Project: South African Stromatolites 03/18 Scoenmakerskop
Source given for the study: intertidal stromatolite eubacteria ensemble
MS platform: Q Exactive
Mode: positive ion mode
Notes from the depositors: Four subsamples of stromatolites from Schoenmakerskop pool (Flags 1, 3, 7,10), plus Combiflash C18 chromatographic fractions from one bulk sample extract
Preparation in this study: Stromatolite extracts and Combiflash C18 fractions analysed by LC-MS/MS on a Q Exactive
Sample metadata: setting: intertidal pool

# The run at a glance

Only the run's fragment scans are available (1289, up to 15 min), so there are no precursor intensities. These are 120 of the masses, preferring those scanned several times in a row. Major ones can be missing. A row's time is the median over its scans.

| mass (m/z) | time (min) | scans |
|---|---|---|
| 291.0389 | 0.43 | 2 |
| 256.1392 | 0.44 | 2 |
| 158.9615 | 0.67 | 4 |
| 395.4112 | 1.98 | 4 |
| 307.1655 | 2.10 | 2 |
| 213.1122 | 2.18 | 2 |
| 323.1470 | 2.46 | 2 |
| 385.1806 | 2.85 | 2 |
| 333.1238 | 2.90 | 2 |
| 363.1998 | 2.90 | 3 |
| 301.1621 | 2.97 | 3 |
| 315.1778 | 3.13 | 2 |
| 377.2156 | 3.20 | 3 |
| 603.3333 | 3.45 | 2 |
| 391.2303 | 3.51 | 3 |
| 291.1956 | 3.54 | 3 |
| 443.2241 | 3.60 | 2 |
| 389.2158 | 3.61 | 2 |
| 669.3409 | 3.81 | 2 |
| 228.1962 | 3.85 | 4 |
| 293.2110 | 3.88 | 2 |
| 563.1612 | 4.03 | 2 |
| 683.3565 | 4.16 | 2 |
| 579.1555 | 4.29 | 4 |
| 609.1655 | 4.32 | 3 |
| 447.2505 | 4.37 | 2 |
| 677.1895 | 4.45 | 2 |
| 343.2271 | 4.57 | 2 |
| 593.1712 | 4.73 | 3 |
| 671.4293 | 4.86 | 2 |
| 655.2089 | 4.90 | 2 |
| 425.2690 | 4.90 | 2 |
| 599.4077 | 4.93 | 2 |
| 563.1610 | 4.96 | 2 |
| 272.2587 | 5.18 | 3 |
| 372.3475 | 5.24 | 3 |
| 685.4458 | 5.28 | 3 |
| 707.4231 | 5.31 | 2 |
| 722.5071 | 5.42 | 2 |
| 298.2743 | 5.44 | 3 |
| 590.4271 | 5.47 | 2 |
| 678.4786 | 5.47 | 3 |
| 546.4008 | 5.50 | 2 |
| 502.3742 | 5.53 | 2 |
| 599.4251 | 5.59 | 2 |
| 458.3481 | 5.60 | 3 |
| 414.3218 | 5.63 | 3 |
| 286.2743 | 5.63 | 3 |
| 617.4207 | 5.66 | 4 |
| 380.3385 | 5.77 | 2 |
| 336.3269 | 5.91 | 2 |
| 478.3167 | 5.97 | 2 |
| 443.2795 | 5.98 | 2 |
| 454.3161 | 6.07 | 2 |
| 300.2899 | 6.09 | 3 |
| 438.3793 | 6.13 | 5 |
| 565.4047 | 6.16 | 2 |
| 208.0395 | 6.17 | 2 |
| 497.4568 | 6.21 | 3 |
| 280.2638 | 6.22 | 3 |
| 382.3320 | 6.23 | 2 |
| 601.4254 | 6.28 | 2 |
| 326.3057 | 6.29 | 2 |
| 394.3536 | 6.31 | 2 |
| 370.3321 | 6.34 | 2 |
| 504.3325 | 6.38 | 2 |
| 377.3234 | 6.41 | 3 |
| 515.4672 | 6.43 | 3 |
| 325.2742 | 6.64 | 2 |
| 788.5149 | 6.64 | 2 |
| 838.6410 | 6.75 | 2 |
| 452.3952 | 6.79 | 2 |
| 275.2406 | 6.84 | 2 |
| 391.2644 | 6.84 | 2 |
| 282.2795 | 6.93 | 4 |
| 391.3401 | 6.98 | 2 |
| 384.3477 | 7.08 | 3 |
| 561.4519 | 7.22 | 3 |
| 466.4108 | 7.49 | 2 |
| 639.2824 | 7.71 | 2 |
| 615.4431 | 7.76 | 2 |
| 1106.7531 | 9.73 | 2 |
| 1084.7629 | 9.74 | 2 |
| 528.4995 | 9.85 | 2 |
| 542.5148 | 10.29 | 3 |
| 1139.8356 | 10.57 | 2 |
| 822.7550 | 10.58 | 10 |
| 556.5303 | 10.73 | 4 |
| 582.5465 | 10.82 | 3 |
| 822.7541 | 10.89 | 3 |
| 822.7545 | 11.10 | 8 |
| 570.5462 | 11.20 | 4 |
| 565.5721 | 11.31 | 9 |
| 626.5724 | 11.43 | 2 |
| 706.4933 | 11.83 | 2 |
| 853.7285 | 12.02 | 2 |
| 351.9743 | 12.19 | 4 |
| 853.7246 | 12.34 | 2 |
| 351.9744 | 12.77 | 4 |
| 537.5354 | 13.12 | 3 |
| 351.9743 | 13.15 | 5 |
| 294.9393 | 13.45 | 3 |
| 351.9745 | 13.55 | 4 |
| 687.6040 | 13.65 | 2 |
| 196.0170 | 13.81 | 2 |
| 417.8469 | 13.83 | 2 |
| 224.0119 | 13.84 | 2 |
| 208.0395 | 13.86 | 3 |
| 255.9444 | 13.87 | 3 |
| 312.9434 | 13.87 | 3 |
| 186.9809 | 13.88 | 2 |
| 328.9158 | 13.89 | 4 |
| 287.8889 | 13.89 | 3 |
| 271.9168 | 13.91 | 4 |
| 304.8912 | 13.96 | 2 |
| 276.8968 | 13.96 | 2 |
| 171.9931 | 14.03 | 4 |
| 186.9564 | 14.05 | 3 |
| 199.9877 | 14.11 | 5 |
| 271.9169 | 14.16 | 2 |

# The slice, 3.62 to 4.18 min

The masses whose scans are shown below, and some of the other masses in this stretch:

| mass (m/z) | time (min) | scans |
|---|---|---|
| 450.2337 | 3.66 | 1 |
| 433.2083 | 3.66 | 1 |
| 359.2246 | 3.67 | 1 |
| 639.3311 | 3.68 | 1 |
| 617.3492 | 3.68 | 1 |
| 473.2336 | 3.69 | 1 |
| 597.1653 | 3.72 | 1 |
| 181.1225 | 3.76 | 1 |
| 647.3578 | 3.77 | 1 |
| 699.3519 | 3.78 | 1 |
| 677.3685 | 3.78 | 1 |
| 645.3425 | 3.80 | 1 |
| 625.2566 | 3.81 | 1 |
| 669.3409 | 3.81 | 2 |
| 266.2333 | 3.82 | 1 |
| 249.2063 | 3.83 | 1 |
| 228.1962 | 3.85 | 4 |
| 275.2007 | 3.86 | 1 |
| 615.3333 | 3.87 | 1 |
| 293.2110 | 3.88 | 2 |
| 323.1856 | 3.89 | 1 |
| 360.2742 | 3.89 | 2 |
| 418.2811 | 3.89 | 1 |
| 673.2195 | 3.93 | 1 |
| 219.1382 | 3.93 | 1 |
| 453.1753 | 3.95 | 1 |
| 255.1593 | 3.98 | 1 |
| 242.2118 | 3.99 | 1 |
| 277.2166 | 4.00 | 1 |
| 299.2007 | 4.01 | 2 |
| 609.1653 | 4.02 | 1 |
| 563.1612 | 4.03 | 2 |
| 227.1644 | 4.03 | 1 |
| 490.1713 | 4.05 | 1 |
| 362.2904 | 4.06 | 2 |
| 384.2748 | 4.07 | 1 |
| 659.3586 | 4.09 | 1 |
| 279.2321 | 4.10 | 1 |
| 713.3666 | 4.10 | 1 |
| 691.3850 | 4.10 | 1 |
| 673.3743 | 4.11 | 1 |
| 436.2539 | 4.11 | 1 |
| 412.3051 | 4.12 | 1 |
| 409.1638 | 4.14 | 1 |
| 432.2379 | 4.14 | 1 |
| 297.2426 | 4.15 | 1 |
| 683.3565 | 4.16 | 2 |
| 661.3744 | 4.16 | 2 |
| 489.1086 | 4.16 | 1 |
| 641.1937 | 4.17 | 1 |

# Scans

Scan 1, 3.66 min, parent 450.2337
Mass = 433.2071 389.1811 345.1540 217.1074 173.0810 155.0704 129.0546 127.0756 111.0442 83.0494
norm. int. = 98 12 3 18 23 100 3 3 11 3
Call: Likely 1,4,7,14,17,20-hexaoxacyclohexacosane-8,13,21,26-tetrone, O=C1CCCCC(=O)OCCOCCOC(=O)CCCCC(=O)OCCOCCO1 (C20H32O10, [M+NH4]+). Confidence 0.73. Class: Carboxylic acids and derivatives.
Ranked candidates for C20H32O10 [M+NH4]+:
- 1,4,7,14,17,20-hexaoxacyclohexacosane-8,13,21,26-tetrone, O=C1CCCCC(=O)OCCOCCOC(=O)CCCCC(=O)OCCOCCO1: 0.73
- other: 0.27
Peak formulas, by exact mass:
- 433.2071: C20H33O10+
- 389.1811: C18H29O9+
- 217.1074: C10H17O5+
- 173.0810: C8H13O4+
- 155.0704: C8H11O3+
- 111.0442: C6H7O2+

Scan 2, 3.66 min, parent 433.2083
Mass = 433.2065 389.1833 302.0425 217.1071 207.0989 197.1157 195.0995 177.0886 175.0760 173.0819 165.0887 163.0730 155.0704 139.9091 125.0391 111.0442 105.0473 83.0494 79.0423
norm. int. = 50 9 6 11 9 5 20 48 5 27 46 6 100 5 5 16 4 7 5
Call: Elutes with scan 1, and together they fit one molecule, C20H32O10, as [M+NH4]+ there and [M+H]+ here. Going by this scan only: By mass alone: 155.0704 C8H11O3+, 111.0442 C6H7O2+, 83.0494 C5H7O+.

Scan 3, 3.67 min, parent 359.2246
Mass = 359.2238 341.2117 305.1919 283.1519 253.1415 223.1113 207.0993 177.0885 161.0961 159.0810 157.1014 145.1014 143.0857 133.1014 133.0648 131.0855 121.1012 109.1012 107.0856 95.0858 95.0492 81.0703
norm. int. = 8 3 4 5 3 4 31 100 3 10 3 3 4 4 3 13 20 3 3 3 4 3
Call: By mass alone: 131.0855 C10H11+, 121.1012 C9H13+.

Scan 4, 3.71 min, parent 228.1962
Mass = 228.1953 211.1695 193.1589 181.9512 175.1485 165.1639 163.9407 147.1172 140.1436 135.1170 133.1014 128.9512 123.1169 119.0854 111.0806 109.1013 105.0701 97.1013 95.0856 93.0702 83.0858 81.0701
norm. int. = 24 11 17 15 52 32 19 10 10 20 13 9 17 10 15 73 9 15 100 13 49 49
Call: Composition C13H26NO2+; not identified further. Confidence 1.00.
Peak formulas, by exact mass:
- 228.1953: C13H26NO2+ precursor
- 211.1695: C13H23O2+
- 193.1589: C13H21O+
- 175.1485: C13H19+
- 165.1639: C12H21+
- 147.1172: C11H15+
- 140.1436: C9H18N+
- 135.1170: C10H15+
- 133.1014: C10H13+
- 123.1169: C9H15+
- 119.0854: C9H11+
- 111.0806: C7H11O+
- 109.1013: C8H13+
- 105.0701: C8H9+
- 97.1013: C7H13+
- 95.0856: C7H11+
- 93.0702: C7H9+
- 83.0858: C6H11+
- 81.0701: C6H9+

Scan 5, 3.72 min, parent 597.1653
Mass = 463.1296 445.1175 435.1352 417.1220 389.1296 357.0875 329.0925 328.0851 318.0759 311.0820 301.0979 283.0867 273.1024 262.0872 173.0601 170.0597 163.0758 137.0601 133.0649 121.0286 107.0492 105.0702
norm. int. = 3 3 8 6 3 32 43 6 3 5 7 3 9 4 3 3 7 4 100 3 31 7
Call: Ion formula probably C36H25N2O7+. This ion alone may not settle the call. Confidence 0.61.
Peak formulas, by exact mass:
- 435.1352: C27H19N2O4+
- 417.1220: C27H17N2O3+
- 357.0875: C21H13N2O4+
- 329.0925: C20H13N2O3+
- 311.0820: C20H11N2O2+
- 301.0979: C19H13N2O2+
- 273.1024: C18H13N2O+
- 163.0758: C10H11O2+
- 133.0649: C9H9O+
- 107.0492: C7H7O+
- 105.0702: C8H9+

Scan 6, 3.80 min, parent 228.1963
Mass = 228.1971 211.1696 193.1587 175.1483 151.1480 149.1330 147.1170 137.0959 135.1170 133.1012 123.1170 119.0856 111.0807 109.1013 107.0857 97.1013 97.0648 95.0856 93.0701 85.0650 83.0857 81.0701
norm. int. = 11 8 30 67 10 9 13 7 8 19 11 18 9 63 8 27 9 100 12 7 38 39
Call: Composition C13H26NO2+; not identified further. Confidence 1.00. Class: Fatty Acyls.
Peak formulas, by exact mass:
- 228.1971: C13H26NO2+ precursor
- 211.1696: C13H23O2+
- 193.1587: C13H21O+
- 175.1483: C13H19+
- 151.1480: C11H19+
- 149.1330: C11H17+
- 147.1170: C11H15+
- 135.1170: C10H15+
- 133.1012: C10H13+
- 123.1170: C9H15+
- 119.0856: C9H11+
- 111.0807: C7H11O+
- 109.1013: C8H13+
- 107.0857: C8H11+
- 97.1013: C7H13+
- 97.0648: C6H9O+
- 95.0856: C7H11+
- 93.0701: C7H9+
- 85.0650: C5H9O+
- 83.0857: C6H11+
- 81.0701: C6H9+

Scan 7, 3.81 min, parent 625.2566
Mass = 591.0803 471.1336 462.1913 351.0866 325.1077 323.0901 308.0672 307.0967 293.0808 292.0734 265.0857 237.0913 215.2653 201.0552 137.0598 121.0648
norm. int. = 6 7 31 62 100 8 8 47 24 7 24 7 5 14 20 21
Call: Likely Grossamide or its isomer, COc1cc(C2Oc3c(OC)cc(C=CC(=O)NCCc4ccc(O)cc4)cc3C2C(=O)NCCc2ccc(O)cc2)ccc1O or a close isomer (C36H36N2O8, [M+H]+). Confidence 0.84.
Ranked candidates for C36H36N2O8 [M+H]+:
- Grossamide or its isomer, COc1cc(C2Oc3c(OC)cc(C=CC(=O)NCCc4ccc(O)cc4)cc3C2C(=O)NCCc2ccc(O)cc2)ccc1O: 0.36
- COc1cc(C=C(C(=O)NCCc2ccc(O)cc2)C(=Cc2ccc(O)c(OC)c2)C(=O)NCCc2ccc(O)cc2)ccc1O: 0.05
- COc1cc(O)cc(C2Oc3c(OC)cc(C=CC(=O)NCCc4ccc(O)cc4)cc3C2C(=O)NCCc2ccc(O)cc2)c1: 0.03
- other: 0.56
Peak formulas, by exact mass:
- 462.1913: C27H28NO6+
- 351.0866: C20H15O6+
- 325.1077: C19H17O5+
- 307.0967: C19H15O4+
- 293.0808: C18H13O4+
- 265.0857: C17H13O3+
- 237.0913: C16H13O2+
- 201.0552: C12H9O3+
- 137.0598: C8H9O2+
- 121.0648: C8H9O+

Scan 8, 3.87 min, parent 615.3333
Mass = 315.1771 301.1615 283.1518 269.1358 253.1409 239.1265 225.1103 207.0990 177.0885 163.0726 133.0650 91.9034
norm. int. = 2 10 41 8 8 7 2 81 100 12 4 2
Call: No annotation.

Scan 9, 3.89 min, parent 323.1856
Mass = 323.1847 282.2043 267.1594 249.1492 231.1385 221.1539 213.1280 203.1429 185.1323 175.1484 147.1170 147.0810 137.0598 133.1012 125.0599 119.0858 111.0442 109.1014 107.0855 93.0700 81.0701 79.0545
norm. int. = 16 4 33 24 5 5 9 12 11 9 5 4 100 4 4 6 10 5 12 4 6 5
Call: C18H27O5+; most likely C18H26O5 as [M+H]+. No structure assigned. Confidence 0.86.
Peak formulas, by exact mass:
- 323.1847: C18H27O5+ precursor
- 267.1594: C15H23O4+
- 249.1492: C15H21O3+
- 231.1385: C15H19O2+
- 221.1539: C14H21O2+
- 213.1280: C15H17O+
- 203.1429: C14H19O+
- 185.1323: C14H17+
- 175.1484: C13H19+
- 147.1170: C11H15+
- 147.0810: C10H11O+
- 137.0598: C8H9O2+
- 119.0858: C9H11+
- 111.0442: C6H7O2+
- 109.1014: C8H13+
- 107.0855: C8H11+
- 81.0701: C6H9+
- 79.0545: C6H7+

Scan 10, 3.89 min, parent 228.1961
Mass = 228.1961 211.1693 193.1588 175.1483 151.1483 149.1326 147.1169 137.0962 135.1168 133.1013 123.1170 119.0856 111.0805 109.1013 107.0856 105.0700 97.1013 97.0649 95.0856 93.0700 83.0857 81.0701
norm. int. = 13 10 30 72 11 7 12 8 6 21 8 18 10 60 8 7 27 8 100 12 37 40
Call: Composition C13H26NO2+; not identified further. Confidence 1.00. Class: Fatty Acyls.
Peak formulas, by exact mass:
- 228.1961: C13H26NO2+ precursor
- 211.1693: C13H23O2+
- 193.1588: C13H21O+
- 175.1483: C13H19+
- 151.1483: C11H19+
- 149.1326: C11H17+
- 147.1169: C11H15+
- 135.1168: C10H15+
- 133.1013: C10H13+
- 123.1170: C9H15+
- 119.0856: C9H11+
- 111.0805: C7H11O+
- 109.1013: C8H13+
- 107.0856: C8H11+
- 105.0700: C8H9+
- 97.1013: C7H13+
- 97.0649: C6H9O+
- 95.0856: C7H11+
- 93.0700: C7H9+
- 83.0857: C6H11+
- 81.0701: C6H9+

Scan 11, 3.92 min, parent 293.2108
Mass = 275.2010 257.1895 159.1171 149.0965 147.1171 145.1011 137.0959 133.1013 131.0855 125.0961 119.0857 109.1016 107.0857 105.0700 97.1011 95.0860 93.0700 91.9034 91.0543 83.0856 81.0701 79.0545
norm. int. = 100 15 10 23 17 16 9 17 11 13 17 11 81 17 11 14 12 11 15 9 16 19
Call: Composition C18H29O3+; not identified further. Confidence 1.00. Class: Fatty Acyls.
Peak formulas, by exact mass:
- 275.2010: C18H27O2+
- 257.1895: C18H25O+
- 159.1171: C12H15+
- 149.0965: C10H13O+
- 147.1171: C11H15+
- 145.1011: C11H13+
- 137.0959: C9H13O+
- 133.1013: C10H13+
- 131.0855: C10H11+
- 125.0961: C8H13O+
- 119.0857: C9H11+
- 109.1016: C8H13+
- 107.0857: C8H11+
- 105.0700: C8H9+
- 97.1011: C7H13+
- 95.0860: C7H11+
- 93.0700: C7H9+
- 91.0543: C7H7+
- 83.0856: C6H11+
- 81.0701: C6H9+
- 79.0545: C6H7+

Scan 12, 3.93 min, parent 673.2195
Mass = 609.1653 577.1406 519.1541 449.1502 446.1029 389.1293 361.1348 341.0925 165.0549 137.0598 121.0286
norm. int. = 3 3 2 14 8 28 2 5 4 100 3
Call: Formula candidates: C27H37N4O16+, score 0.08.

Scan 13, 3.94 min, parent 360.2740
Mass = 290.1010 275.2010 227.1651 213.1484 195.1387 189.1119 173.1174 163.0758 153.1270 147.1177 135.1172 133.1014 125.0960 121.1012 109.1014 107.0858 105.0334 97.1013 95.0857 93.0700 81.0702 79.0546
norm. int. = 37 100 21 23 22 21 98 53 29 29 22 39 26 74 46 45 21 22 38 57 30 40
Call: C19H38NO5+; most likely C19H34O5 as [M+NH4]+. No structure assigned. Confidence 0.93. Class: Fatty Acyls.
Peak formulas, by exact mass:
- 275.2010: C18H27O2+
- 227.1651: C13H23O3+
- 213.1484: C12H21O3+
- 195.1387: C12H19O2+
- 189.1119: C9H17O4+
- 173.1174: C9H17O3+
- 163.0758: C10H11O2+
- 153.1270: C10H17O+
- 147.1177: C11H15+
- 135.1172: C10H15+
- 133.1014: C10H13+
- 125.0960: C8H13O+
- 121.1012: C9H13+
- 109.1014: C8H13+
- 107.0858: C8H11+
- 105.0334: C7H5O+
- 97.1013: C7H13+
- 95.0857: C7H11+
- 93.0700: C7H9+
- 81.0702: C6H9+
- 79.0546: C6H7+

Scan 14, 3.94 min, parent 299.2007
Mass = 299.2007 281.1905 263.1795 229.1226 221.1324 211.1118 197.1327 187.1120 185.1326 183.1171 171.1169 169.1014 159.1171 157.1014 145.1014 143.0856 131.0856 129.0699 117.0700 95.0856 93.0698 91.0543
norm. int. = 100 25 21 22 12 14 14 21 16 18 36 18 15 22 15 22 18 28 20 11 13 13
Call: Composition C20H27O2+; not identified further. Confidence 1.00.
Peak formulas, by exact mass:
- 299.2007: C20H27O2+ precursor
- 281.1905: C20H25O+
- 263.1795: C20H23+
- 229.1226: C15H17O2+
- 221.1324: C17H17+
- 211.1118: C15H15O+
- 197.1327: C15H17+
- 187.1120: C13H15O+
- 185.1326: C14H17+
- 183.1171: C14H15+
- 171.1169: C13H15+
- 169.1014: C13H13+
- 159.1171: C12H15+
- 157.1014: C12H13+
- 145.1014: C11H13+
- 143.0856: C11H11+
- 131.0856: C10H11+
- 129.0699: C10H9+
- 117.0700: C9H9+
- 95.0856: C7H11+
- 93.0698: C7H9+
- 91.0543: C7H7+

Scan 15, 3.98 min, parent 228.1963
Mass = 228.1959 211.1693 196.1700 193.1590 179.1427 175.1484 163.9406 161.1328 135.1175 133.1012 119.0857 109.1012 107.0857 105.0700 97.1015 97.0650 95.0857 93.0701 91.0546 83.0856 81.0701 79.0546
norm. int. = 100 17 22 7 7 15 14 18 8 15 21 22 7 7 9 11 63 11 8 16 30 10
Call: C13H26NO2+; most likely C13H25NO2 as [M+H]+. No structure assigned. Confidence 0.84.
Peak formulas, by exact mass:
- 228.1959: C13H26NO2+ precursor
- 211.1693: C13H23O2+
- 196.1700: C12H22NO+
- 193.1590: C13H21O+
- 179.1427: C12H19O+
- 175.1484: C13H19+
- 161.1328: C12H17+
- 135.1175: C10H15+
- 133.1012: C10H13+
- 119.0857: C9H11+
- 109.1012: C8H13+
- 107.0857: C8H11+
- 105.0700: C8H9+
- 97.1015: C7H13+
- 97.0650: C6H9O+
- 95.0857: C7H11+
- 93.0701: C7H9+
- 91.0546: C7H7+
- 83.0856: C6H11+
- 81.0701: C6H9+
- 79.0546: C6H7+

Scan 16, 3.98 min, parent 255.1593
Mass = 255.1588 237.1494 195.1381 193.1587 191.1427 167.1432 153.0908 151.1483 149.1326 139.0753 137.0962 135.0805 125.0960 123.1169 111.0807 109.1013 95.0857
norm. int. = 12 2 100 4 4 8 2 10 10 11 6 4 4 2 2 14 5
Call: Composition C14H23O4+; not identified further. Confidence 0.99.
Peak formulas, by exact mass:
- 255.1588: C14H23O4+ precursor
- 195.1381: C12H19O2+
- 191.1427: C13H19O+
- 167.1432: C11H19O+
- 151.1483: C11H19+
- 149.1326: C11H17+
- 139.0753: C8H11O2+
- 137.0962: C9H13O+
- 135.0805: C9H11O+
- 109.1013: C8H13+
- 95.0857: C7H11+

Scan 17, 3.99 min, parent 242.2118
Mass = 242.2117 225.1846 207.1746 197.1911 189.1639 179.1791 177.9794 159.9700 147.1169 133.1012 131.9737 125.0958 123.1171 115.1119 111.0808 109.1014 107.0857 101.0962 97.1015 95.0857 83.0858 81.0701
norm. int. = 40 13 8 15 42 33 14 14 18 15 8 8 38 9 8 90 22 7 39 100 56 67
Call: Composition C14H28NO2+; not identified further. Confidence 1.00.
Peak formulas, by exact mass:
- 242.2117: C14H28NO2+ precursor
- 225.1846: C14H25O2+
- 207.1746: C14H23O+
- 197.1911: C13H25O+
- 189.1639: C14H21+
- 179.1791: C13H23+
- 147.1169: C11H15+
- 133.1012: C10H13+
- 125.0958: C8H13O+
- 123.1171: C9H15+
- 115.1119: C7H15O+
- 111.0808: C7H11O+
- 109.1014: C8H13+
- 107.0857: C8H11+
- 101.0962: C6H13O+
- 97.1015: C7H13+
- 95.0857: C7H11+
- 83.0858: C6H11+
- 81.0701: C6H9+

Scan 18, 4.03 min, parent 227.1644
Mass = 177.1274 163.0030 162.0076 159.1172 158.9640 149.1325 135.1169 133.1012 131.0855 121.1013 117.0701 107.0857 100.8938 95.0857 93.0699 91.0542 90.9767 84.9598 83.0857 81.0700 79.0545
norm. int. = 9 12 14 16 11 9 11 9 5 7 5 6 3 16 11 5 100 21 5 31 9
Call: Composition C13H23O3+; not identified further. This scan alone may not settle the call. Much of the strong signal is not assigned to this ion.

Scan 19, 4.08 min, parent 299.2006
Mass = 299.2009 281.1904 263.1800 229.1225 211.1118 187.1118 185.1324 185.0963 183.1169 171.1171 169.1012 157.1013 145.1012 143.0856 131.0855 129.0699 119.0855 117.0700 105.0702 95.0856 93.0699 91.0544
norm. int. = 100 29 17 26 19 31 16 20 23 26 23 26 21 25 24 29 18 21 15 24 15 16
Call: Composition C20H27O2+; not identified further. Confidence 1.00.
Peak formulas, by exact mass:
- 299.2009: C20H27O2+ precursor
- 281.1904: C20H25O+
- 263.1800: C20H23+
- 229.1225: C15H17O2+
- 211.1118: C15H15O+
- 187.1118: C13H15O+
- 185.1324: C14H17+
- 185.0963: C13H13O+
- 183.1169: C14H15+
- 171.1171: C13H15+
- 169.1012: C13H13+
- 157.1013: C12H13+
- 145.1012: C11H13+
- 143.0856: C11H11+
- 131.0855: C10H11+
- 129.0699: C10H9+
- 119.0855: C9H11+
- 117.0700: C9H9+
- 105.0702: C8H9+
- 95.0856: C7H11+
- 93.0699: C7H9+
- 91.0544: C7H7+

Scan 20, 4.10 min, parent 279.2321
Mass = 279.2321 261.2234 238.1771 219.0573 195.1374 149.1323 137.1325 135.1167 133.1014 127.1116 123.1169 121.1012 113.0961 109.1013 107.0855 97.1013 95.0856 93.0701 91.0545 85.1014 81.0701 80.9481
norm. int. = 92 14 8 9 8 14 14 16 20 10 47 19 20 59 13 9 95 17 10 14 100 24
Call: Composition C18H31O2+; not identified further. Confidence 1.00. Class: Fatty Acyls.
Peak formulas, by exact mass:
- 279.2321: C18H31O2+ precursor
- 195.1374: C12H19O2+
- 149.1323: C11H17+
- 137.1325: C10H17+
- 135.1167: C10H15+
- 133.1014: C10H13+
- 127.1116: C8H15O+
- 123.1169: C9H15+
- 121.1012: C9H13+
- 113.0961: C7H13O+
- 109.1013: C8H13+
- 107.0855: C8H11+
- 97.1013: C7H13+
- 95.0856: C7H11+
- 93.0701: C7H9+
- 91.0545: C7H7+
- 85.1014: C6H13+
- 81.0701: C6H9+

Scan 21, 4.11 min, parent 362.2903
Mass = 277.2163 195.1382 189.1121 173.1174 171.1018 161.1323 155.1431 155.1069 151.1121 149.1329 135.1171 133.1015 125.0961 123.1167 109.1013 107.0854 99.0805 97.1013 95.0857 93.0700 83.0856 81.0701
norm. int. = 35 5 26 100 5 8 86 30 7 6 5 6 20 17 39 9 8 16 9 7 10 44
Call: Tentatively the lipid FA 19:1;O3 (C19H36O5, [M+NH4]+). Confidence 0.69.
Peak formulas, by exact mass:
- 277.2163: C18H29O2+
- 195.1382: C12H19O2+
- 189.1121: C9H17O4+
- 173.1174: C9H17O3+
- 171.1018: C9H15O3+
- 161.1323: C12H17+
- 155.1431: C10H19O+
- 155.1069: C9H15O2+
- 151.1121: C10H15O+
- 149.1329: C11H17+
- 135.1171: C10H15+
- 133.1015: C10H13+
- 125.0961: C8H13O+
- 123.1167: C9H15+
- 109.1013: C8H13+
- 107.0854: C8H11+
- 99.0805: C6H11O+
- 97.1013: C7H13+
- 95.0857: C7H11+
- 93.0700: C7H9+
- 83.0856: C6H11+
- 81.0701: C6H9+

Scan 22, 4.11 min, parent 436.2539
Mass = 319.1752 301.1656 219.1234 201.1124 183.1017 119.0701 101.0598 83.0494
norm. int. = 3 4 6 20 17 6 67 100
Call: C20H38NO9+; most likely C20H34O9 as [M+NH4]+. No structure assigned. Confidence 0.99.
Peak formulas, by exact mass:
- 219.1234: C10H19O5+
- 201.1124: C10H17O4+
- 183.1017: C10H15O3+
- 119.0701: C5H11O3+
- 101.0598: C5H9O2+
- 83.0494: C5H7O+

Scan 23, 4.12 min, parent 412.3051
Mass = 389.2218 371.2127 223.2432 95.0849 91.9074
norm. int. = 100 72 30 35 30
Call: Ion formula probably C23H42NO5+.

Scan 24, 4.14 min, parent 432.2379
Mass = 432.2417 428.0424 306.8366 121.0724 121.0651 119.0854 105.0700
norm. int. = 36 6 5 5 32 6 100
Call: Ion formula probably C24H34NO6+. Confidence 0.85.
Peak formulas, by exact mass:
- 432.2417: C24H34NO6+ precursor
- 121.0651: C8H9O+
- 119.0854: C9H11+
- 105.0700: C8H9+

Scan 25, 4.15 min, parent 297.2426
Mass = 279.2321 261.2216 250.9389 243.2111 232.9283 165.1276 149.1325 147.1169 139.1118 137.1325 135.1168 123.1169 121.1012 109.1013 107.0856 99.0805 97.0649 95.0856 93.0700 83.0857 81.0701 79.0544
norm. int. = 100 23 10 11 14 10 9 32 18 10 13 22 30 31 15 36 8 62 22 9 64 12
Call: Composition C18H33O3+; not identified further. Confidence 1.00.
Peak formulas, by exact mass:
- 279.2321: C18H31O2+
- 261.2216: C18H29O+
- 243.2111: C18H27+
- 165.1276: C11H17O+
- 149.1325: C11H17+
- 147.1169: C11H15+
- 139.1118: C9H15O+
- 137.1325: C10H17+
- 135.1168: C10H15+
- 123.1169: C9H15+
- 121.1012: C9H13+
- 109.1013: C8H13+
- 107.0856: C8H11+
- 99.0805: C6H11O+
- 97.0649: C6H9O+
- 95.0856: C7H11+
- 93.0700: C7H9+
- 83.0857: C6H11+
- 81.0701: C6H9+
- 79.0544: C6H7+

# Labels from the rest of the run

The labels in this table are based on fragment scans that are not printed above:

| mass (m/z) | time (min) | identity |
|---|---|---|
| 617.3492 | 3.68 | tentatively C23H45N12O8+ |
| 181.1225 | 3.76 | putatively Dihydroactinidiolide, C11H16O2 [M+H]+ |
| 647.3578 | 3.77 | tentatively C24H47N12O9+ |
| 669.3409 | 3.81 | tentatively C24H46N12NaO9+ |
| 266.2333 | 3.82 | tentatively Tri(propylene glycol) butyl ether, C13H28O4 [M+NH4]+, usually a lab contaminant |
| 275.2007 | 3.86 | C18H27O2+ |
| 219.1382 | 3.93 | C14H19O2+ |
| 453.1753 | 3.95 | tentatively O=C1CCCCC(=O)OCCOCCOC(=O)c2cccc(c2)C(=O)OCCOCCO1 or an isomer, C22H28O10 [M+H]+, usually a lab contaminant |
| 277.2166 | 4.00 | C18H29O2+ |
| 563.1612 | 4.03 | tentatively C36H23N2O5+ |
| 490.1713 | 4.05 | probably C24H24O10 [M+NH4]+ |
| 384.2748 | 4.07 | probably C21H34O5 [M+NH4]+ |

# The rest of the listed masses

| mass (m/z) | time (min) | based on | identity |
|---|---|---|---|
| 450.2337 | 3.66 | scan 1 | likely 1,4,7,14,17,20-hexaoxacyclohexacosane-8,13,21,26-tetrone, C20H32O10 [M+NH4]+, usually a lab contaminant |
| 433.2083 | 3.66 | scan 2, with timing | probably [M+H]+ of the molecule that gives 450.2337 (C20H32O10), usually a lab contaminant |
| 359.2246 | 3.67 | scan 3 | unlabelled |
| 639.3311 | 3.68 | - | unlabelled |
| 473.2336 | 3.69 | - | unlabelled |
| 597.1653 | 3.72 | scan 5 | tentatively C36H25N2O7+ |
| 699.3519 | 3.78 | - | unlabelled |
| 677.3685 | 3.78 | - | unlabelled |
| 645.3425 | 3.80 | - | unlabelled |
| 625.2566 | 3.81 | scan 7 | likely Grossamide or its isomer, C36H36N2O8 [M+H]+ |
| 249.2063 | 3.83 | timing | probably [M+H]+ of the molecule that gives 266.2333 (tentatively Tri(propylene glycol) butyl ether), usually a lab contaminant |
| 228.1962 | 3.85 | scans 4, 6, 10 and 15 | probably C13H25NO2 [M+H]+ |
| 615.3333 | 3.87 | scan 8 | unlabelled |
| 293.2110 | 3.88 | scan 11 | C18H29O3+ |
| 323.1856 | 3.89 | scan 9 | probably C18H26O5 [M+H]+ |
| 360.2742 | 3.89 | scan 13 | probably C19H34O5 [M+NH4]+ |
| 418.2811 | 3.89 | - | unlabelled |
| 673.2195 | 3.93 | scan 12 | unlabelled |
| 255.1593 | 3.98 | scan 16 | C14H23O4+ |
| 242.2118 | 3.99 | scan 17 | C14H28NO2+ |
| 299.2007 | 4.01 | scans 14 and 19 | C20H27O2+ |
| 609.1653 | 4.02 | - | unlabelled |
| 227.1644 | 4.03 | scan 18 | probably C13H23O3+ (the spectrum may be mixed) |
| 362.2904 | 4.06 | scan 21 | tentatively FA 19:1;O3, C19H36O5 [M+NH4]+ |
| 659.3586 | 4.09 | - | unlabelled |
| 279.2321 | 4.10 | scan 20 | C18H31O2+ |
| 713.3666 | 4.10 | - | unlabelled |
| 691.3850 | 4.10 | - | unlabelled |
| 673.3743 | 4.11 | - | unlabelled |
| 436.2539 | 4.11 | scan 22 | probably C20H34O9 [M+NH4]+ |
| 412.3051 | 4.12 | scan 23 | tentatively C23H42NO5+ |
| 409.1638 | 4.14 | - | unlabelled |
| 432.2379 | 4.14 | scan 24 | tentatively C24H34NO6+ |
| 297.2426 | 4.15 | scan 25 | C18H33O3+ |
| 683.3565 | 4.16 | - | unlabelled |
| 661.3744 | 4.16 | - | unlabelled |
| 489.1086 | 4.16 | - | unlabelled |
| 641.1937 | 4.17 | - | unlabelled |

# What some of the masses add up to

- At 3.66 min, 2 masses probably come from one molecule, likely 1,4,7,14,17,20-hexaoxacyclohexacosane-8,13,21,26-tetrone (C20H32O10), usually a lab contaminant: 450.2337 [M+NH4]+ and 433.2083 [M+H]+.
- At 3.82 min, 2 masses probably come from one molecule, tentatively Tri(propylene glycol) butyl ether (C13H28O4), usually a lab contaminant: 266.2333 [M+NH4]+ and 249.2063 [M+H]+.